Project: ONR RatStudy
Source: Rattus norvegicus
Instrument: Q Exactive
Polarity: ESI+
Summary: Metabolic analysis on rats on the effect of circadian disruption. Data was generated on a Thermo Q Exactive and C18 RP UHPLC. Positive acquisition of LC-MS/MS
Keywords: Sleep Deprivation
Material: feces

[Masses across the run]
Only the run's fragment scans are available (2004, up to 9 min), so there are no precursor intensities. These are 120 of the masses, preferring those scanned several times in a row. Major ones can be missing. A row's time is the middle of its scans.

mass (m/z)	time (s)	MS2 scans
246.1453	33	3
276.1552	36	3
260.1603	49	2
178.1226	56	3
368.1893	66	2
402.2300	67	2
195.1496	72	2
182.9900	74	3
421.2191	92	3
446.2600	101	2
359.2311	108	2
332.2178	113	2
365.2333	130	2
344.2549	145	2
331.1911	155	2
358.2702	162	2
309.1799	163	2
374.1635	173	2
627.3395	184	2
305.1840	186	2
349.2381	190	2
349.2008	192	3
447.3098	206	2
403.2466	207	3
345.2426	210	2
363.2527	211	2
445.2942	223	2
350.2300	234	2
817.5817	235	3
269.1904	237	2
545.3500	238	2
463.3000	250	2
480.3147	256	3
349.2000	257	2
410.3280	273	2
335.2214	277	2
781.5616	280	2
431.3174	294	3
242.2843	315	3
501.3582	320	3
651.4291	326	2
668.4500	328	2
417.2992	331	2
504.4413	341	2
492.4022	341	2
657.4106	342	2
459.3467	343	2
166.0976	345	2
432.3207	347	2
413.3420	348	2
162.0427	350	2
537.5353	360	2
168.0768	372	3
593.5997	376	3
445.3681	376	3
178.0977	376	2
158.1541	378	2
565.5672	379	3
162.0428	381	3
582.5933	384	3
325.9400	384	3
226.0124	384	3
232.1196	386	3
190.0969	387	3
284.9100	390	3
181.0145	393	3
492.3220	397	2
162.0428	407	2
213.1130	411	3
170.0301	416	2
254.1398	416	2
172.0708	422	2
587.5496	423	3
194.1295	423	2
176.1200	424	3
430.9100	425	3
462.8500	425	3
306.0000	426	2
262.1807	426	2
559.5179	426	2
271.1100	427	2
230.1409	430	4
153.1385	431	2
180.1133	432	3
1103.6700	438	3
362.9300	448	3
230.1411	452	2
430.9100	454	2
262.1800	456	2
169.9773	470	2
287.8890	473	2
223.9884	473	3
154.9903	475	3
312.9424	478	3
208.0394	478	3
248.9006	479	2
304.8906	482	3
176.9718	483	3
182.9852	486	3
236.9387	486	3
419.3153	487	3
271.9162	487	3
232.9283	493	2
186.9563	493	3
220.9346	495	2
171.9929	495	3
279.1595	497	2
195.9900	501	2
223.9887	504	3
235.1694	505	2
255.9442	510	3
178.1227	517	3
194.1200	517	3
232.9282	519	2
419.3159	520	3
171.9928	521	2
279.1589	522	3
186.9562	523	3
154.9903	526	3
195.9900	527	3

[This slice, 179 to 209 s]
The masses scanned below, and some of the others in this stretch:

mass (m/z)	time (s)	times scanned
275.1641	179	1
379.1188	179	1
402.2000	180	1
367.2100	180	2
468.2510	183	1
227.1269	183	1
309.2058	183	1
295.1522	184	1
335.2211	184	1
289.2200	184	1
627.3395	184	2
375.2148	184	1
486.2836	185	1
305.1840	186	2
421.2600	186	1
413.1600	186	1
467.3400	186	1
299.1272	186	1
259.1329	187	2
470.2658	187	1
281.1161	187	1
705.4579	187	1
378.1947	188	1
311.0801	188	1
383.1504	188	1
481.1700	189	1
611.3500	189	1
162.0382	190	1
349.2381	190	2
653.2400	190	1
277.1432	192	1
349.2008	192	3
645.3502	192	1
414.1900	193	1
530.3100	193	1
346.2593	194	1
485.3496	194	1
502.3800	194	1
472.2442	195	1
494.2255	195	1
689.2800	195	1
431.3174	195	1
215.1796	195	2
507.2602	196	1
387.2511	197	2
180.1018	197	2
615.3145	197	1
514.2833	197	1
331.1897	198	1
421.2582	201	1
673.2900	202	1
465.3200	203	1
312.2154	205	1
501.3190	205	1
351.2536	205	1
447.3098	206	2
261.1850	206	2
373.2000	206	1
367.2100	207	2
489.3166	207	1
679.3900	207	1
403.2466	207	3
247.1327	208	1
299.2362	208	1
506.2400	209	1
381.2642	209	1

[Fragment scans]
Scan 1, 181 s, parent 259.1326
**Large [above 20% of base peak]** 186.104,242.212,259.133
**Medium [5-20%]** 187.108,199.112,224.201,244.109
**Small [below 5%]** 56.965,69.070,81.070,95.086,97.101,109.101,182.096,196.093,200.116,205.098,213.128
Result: Precursor loses C2H4O2 to 199.112. C16H19O3+; most likely C16H18O3 as [M+H]+. No structure assigned. (p = 0.76)

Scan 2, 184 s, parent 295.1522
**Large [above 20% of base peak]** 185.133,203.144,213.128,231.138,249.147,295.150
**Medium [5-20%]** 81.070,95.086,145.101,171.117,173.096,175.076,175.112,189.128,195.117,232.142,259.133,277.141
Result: Precursor loses H2O to 277.141, CH2O2 to 249.147. Candidate ion formulas, none certain: C16H23O5+ 0.55. The first would be C16H22O5 as [M+H]+. Assuming C16H23O5+: fragments: 231.138 C15H19O2+, 203.144 C14H19O+.

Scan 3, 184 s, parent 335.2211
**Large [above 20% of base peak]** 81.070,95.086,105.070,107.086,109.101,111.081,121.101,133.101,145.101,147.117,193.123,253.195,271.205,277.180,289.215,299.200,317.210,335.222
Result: Precursor loses H2O to 317.210, 2 H2O to 299.200, CH2O2 to 289.215, CH2O2 + H2O to 271.205. Small ions: 147.117 C11H15+, 145.101 C11H13+, 133.101 C10H13+, 95.086 C7H11+, 81.070 C6H9+.

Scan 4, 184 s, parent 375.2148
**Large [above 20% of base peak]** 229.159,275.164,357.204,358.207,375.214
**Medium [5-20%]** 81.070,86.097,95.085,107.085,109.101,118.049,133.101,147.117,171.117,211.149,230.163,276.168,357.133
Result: Precursor loses H2O to 357.204, C6H10O4 to 229.159. C20H32NaO5+; most likely C20H32O5 as [M+Na]+. No structure assigned. This scan alone may not settle the call. (p = 0.80)

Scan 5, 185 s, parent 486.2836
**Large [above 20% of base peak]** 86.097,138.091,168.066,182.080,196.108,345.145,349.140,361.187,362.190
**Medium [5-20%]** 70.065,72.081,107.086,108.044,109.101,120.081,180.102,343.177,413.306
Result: Small ions: 120.081 C8H10N+, 109.101 C8H13+, 107.086 C8H11+, 86.097 C5H12N+, 70.065 C4H8N+. Commonly read as 86.097 (leucine or isoleucine immonium), 70.065 (proline immonium), though other structures fit.

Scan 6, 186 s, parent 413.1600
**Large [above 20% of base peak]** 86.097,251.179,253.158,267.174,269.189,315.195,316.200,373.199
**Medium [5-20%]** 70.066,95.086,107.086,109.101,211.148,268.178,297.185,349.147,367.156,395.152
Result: Precursor loses CH2O2 to 367.156. Small ions: 109.101 C8H13+, 107.086 C8H11+, 95.086 C7H11+, 86.097 C5H12N+, 70.066 C4H8N+. Commonly read as 86.097 (leucine or isoleucine immonium), 70.066 (proline immonium), though other structures fit.

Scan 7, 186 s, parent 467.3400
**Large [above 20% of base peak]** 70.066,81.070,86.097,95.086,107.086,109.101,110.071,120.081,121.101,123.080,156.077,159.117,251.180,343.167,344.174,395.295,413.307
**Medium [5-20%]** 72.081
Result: Precursor loses 3 H2O to 413.307. Small ions: 109.101 C8H13+, 95.086 C7H11+, 86.097 C5H12N+, 81.070 C6H9+, 70.066 C4H8N+. Commonly read as 86.097 (leucine or isoleucine immonium), 70.066 (proline immonium), though other structures fit.

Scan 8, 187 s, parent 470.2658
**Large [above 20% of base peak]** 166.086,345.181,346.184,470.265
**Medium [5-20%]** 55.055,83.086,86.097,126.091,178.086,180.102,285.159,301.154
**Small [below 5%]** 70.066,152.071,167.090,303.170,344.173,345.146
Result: Small ions: 86.097 C5H12N+, 83.086 C6H11+, 55.055 C4H7+. Candidate ion formulas, none certain: C26H36N3O5+ 0.16.

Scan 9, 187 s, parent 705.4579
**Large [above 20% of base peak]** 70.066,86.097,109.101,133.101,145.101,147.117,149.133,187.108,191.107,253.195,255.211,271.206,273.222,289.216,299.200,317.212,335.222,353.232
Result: Appears at about the same time as scan 4, and together they fit one molecule, C20H32O5, as [M+Na]+ there and [2M+H]+ here. Going by this scan only: Small ions: 147.117 C11H15+, 145.101 C11H13+, 109.101 C8H13+, 86.097 C5H12N+, 70.066 C4H8N+. Commonly read as 86.097 (leucine or isoleucine immonium), 70.066 (proline immonium), though other structures fit.

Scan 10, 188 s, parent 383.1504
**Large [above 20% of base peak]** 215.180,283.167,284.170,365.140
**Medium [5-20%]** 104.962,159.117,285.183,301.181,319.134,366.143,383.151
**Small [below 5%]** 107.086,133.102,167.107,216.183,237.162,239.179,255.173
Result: Precursor loses H2O to 365.140, CH2O2 + H2O to 319.134. Tentative composition C17H28NaO6S+. (p = 0.64)

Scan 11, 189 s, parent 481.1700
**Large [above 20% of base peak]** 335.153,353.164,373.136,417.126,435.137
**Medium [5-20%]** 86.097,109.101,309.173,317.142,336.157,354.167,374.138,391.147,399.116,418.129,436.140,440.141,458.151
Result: Tentative composition C21H30NaO11+. This spectrum alone may not be enough to confirm it. Some main peaks are unassigned, so the spectrum may be mixed.

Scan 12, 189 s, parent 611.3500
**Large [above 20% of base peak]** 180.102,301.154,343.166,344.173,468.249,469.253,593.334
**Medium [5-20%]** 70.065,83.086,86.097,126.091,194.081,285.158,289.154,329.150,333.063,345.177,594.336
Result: Small ions: 86.097 C5H12N+, 83.086 C6H11+, 70.065 C4H8N+. Commonly read as 86.097 (leucine or isoleucine immonium), 70.065 (proline immonium), though other structures fit.

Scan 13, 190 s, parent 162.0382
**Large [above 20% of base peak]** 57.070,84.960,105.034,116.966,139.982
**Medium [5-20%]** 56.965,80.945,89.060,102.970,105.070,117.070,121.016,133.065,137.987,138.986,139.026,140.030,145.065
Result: Unknown.

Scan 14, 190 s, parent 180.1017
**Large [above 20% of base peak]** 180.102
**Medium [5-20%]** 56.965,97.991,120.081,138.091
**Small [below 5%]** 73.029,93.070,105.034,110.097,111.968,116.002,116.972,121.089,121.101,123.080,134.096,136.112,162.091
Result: Precursor loses H2O to 162.091, C2H2O to 138.091, CO2 to 136.112, C2H4O2 to 120.081. Assigned ions: 162.091 C10H12NO+, 138.091 C8H12NO+, 136.112 C9H14N+, 121.101 C9H13+, 120.081 C8H10N+, 105.034 C7H5O+. The ion is C10H14NO2+. (p = 0.99)

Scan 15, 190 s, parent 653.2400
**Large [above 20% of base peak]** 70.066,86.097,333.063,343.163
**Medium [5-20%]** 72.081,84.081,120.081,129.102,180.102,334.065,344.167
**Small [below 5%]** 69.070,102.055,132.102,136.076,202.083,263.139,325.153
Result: Small ions: 120.081 C8H10N+, 86.097 C5H12N+, 84.081 C5H10N+, 72.081 C4H10N+, 70.066 C4H8N+. Commonly read as 86.097 (leucine or isoleucine immonium), 70.066 (proline immonium), though other structures fit. Candidate ion formulas, none certain: C26H41N2O17+ 0.18.

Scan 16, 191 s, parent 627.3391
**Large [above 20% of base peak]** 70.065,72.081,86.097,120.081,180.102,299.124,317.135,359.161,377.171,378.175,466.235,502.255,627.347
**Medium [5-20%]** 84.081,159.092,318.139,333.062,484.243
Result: Fragment formulas: 377.171 C19H25N2O6+, 317.135 C13H21N2O7+, 299.124 C13H19N2O6+, 180.102 C10H14NO2+, 86.097 C5H12N+, 70.065 C4H8N+. C33H47N4O8+; most likely C33H46N4O8 as [M+H]+. No structure assigned. (p = 0.77)

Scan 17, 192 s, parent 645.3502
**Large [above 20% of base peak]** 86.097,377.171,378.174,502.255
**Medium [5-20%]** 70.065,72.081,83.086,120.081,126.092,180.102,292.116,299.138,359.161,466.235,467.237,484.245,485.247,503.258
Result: Fragment formulas: 502.255 C26H36N3O7+, 377.171 C19H25N2O6+. C33H49N4O9+; most likely C33H48N4O9 as [M+H]+. No structure assigned. (p = 0.75)

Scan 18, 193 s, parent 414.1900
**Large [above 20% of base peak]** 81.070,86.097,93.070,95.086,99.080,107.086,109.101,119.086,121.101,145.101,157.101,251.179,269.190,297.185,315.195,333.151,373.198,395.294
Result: Small ions: 145.101 C11H13+, 109.101 C8H13+, 107.086 C8H11+, 95.086 C7H11+, 81.070 C6H9+.

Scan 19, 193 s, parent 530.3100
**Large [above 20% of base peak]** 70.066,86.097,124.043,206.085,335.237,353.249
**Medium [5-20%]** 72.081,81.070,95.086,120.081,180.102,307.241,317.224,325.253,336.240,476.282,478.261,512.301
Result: Small ions: 120.081 C8H10N+, 95.086 C7H11+, 86.097 C5H12N+, 72.081 C4H10N+, 70.066 C4H8N+. Commonly read as 86.097 (leucine or isoleucine immonium), 70.066 (proline immonium), though other structures fit.

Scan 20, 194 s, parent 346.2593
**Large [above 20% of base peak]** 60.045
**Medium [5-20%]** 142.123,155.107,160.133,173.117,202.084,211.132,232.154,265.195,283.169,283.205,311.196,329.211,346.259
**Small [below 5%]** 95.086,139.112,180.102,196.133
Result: Tentative composition C18H36NO5+. This scan alone may not settle the call. (p = 0.89)

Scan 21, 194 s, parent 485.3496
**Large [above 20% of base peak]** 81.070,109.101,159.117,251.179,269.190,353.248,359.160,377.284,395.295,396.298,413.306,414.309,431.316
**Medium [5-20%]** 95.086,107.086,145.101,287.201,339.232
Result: Precursor loses 3 H2O to 431.316. Small ions: 159.117 C12H15+, 145.101 C11H13+, 109.101 C8H13+, 107.086 C8H11+, 81.070 C6H9+.

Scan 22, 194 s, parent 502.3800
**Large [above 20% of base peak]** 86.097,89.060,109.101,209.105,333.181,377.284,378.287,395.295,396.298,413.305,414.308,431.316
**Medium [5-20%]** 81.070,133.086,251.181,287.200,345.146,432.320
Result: Small ions: 109.101 C8H13+, 89.060 C4H9O2+, 86.097 C5H12N+, 81.070 C6H9+. Commonly read as 89.060 (polyethylene glycol unit), 86.097 (leucine or isoleucine immonium), though other structures fit.

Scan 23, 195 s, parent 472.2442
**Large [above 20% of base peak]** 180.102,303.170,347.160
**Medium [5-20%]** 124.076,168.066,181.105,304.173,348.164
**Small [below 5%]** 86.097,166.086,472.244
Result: Tentative composition C25H34N3O6+. Another ion of the same compound would help confirm this. (p = 0.60)

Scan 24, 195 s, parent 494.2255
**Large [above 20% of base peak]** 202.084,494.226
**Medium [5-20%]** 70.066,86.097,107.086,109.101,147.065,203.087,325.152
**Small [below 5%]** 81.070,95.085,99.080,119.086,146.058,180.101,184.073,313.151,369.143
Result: Small ions: 109.101 C8H13+, 107.086 C8H11+, 86.097 C5H12N+, 70.066 C4H8N+. Candidate ion formulas, none certain: C21H36NO12+ 0.12.

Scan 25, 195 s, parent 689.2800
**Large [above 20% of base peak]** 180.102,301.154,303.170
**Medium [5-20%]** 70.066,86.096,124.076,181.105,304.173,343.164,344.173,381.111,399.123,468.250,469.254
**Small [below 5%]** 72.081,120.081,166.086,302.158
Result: Small ions: 86.096 C5H12N+, 70.066 C4H8N+.

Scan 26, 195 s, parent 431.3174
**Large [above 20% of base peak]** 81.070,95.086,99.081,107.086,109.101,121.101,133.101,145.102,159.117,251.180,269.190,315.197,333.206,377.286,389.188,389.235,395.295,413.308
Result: Precursor loses H2O to 413.308, 2 H2O to 395.295, 3 H2O to 377.286. Small ions: 145.102 C11H13+, 109.101 C8H13+, 107.086 C8H11+, 95.086 C7H11+, 81.070 C6H9+.

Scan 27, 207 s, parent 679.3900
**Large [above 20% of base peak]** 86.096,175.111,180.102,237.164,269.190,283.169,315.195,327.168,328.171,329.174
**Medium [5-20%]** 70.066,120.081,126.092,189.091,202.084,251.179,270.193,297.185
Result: Small ions: 120.081 C8H10N+, 86.096 C5H12N+, 70.066 C4H8N+. Commonly read as 86.096 (leucine or isoleucine immonium), though other structures fit.

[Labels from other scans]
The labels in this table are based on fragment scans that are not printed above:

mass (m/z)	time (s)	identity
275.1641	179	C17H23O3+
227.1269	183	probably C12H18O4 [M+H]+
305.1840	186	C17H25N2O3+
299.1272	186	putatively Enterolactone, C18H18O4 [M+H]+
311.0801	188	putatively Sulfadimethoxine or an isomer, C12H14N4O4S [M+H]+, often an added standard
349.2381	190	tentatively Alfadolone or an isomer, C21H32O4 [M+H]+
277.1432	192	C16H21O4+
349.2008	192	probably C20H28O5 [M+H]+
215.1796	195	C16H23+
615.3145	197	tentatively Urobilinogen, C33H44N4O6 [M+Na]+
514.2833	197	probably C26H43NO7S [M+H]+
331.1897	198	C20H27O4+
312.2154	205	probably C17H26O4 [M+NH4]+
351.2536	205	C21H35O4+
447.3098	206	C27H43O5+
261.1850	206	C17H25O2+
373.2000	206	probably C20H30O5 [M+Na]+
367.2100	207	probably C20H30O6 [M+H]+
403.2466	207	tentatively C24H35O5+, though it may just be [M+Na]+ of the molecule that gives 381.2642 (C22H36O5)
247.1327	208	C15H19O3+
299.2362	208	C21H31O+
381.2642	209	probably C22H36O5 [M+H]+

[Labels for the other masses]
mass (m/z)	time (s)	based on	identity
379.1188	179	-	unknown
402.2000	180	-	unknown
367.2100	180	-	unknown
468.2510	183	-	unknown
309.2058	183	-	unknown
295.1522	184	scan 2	unknown
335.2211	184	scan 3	unknown
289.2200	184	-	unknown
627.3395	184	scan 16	probably C33H46N4O8 [M+H]+
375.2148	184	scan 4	probably C20H32O5 [M+Na]+
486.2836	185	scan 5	unknown
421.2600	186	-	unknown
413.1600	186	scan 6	unknown
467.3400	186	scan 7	unknown
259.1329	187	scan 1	probably C16H18O3 [M+H]+
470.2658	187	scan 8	unknown
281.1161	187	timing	probably [M+H-H2O]+ of the molecule that gives 299.1272 (putatively Enterolactone)
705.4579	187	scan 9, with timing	probably [2M+H]+ of the molecule that gives 375.2148 (C20H32O5)
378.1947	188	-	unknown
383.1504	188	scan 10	tentatively C17H28NaO6S+
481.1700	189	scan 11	tentatively C21H30NaO11+ (the spectrum may be mixed)
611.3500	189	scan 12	unknown
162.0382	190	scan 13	unknown
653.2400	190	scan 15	unknown
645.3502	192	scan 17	probably C33H48N4O9 [M+H]+
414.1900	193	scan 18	unknown
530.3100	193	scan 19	unknown
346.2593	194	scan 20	tentatively C18H36NO5+
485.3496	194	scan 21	unknown
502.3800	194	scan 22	unknown
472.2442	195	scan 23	tentatively C25H34N3O6+
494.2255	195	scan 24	unknown
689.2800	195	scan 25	unknown
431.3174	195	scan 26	unknown
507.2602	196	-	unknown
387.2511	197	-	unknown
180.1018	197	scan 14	C10H14NO2+
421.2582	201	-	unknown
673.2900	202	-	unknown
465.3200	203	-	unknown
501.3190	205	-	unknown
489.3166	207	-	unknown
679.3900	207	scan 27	unknown
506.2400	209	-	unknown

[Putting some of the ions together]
- At 184 s, 2 masses probably come from one molecule, C20H32O5: 375.2148 [M+Na]+ and 705.4579 [2M+H]+.
- At 186 s, 2 masses probably come from one molecule, putatively Enterolactone (C18H18O4): 299.1272 [M+H]+ and 281.1161 [M+H-H2O]+.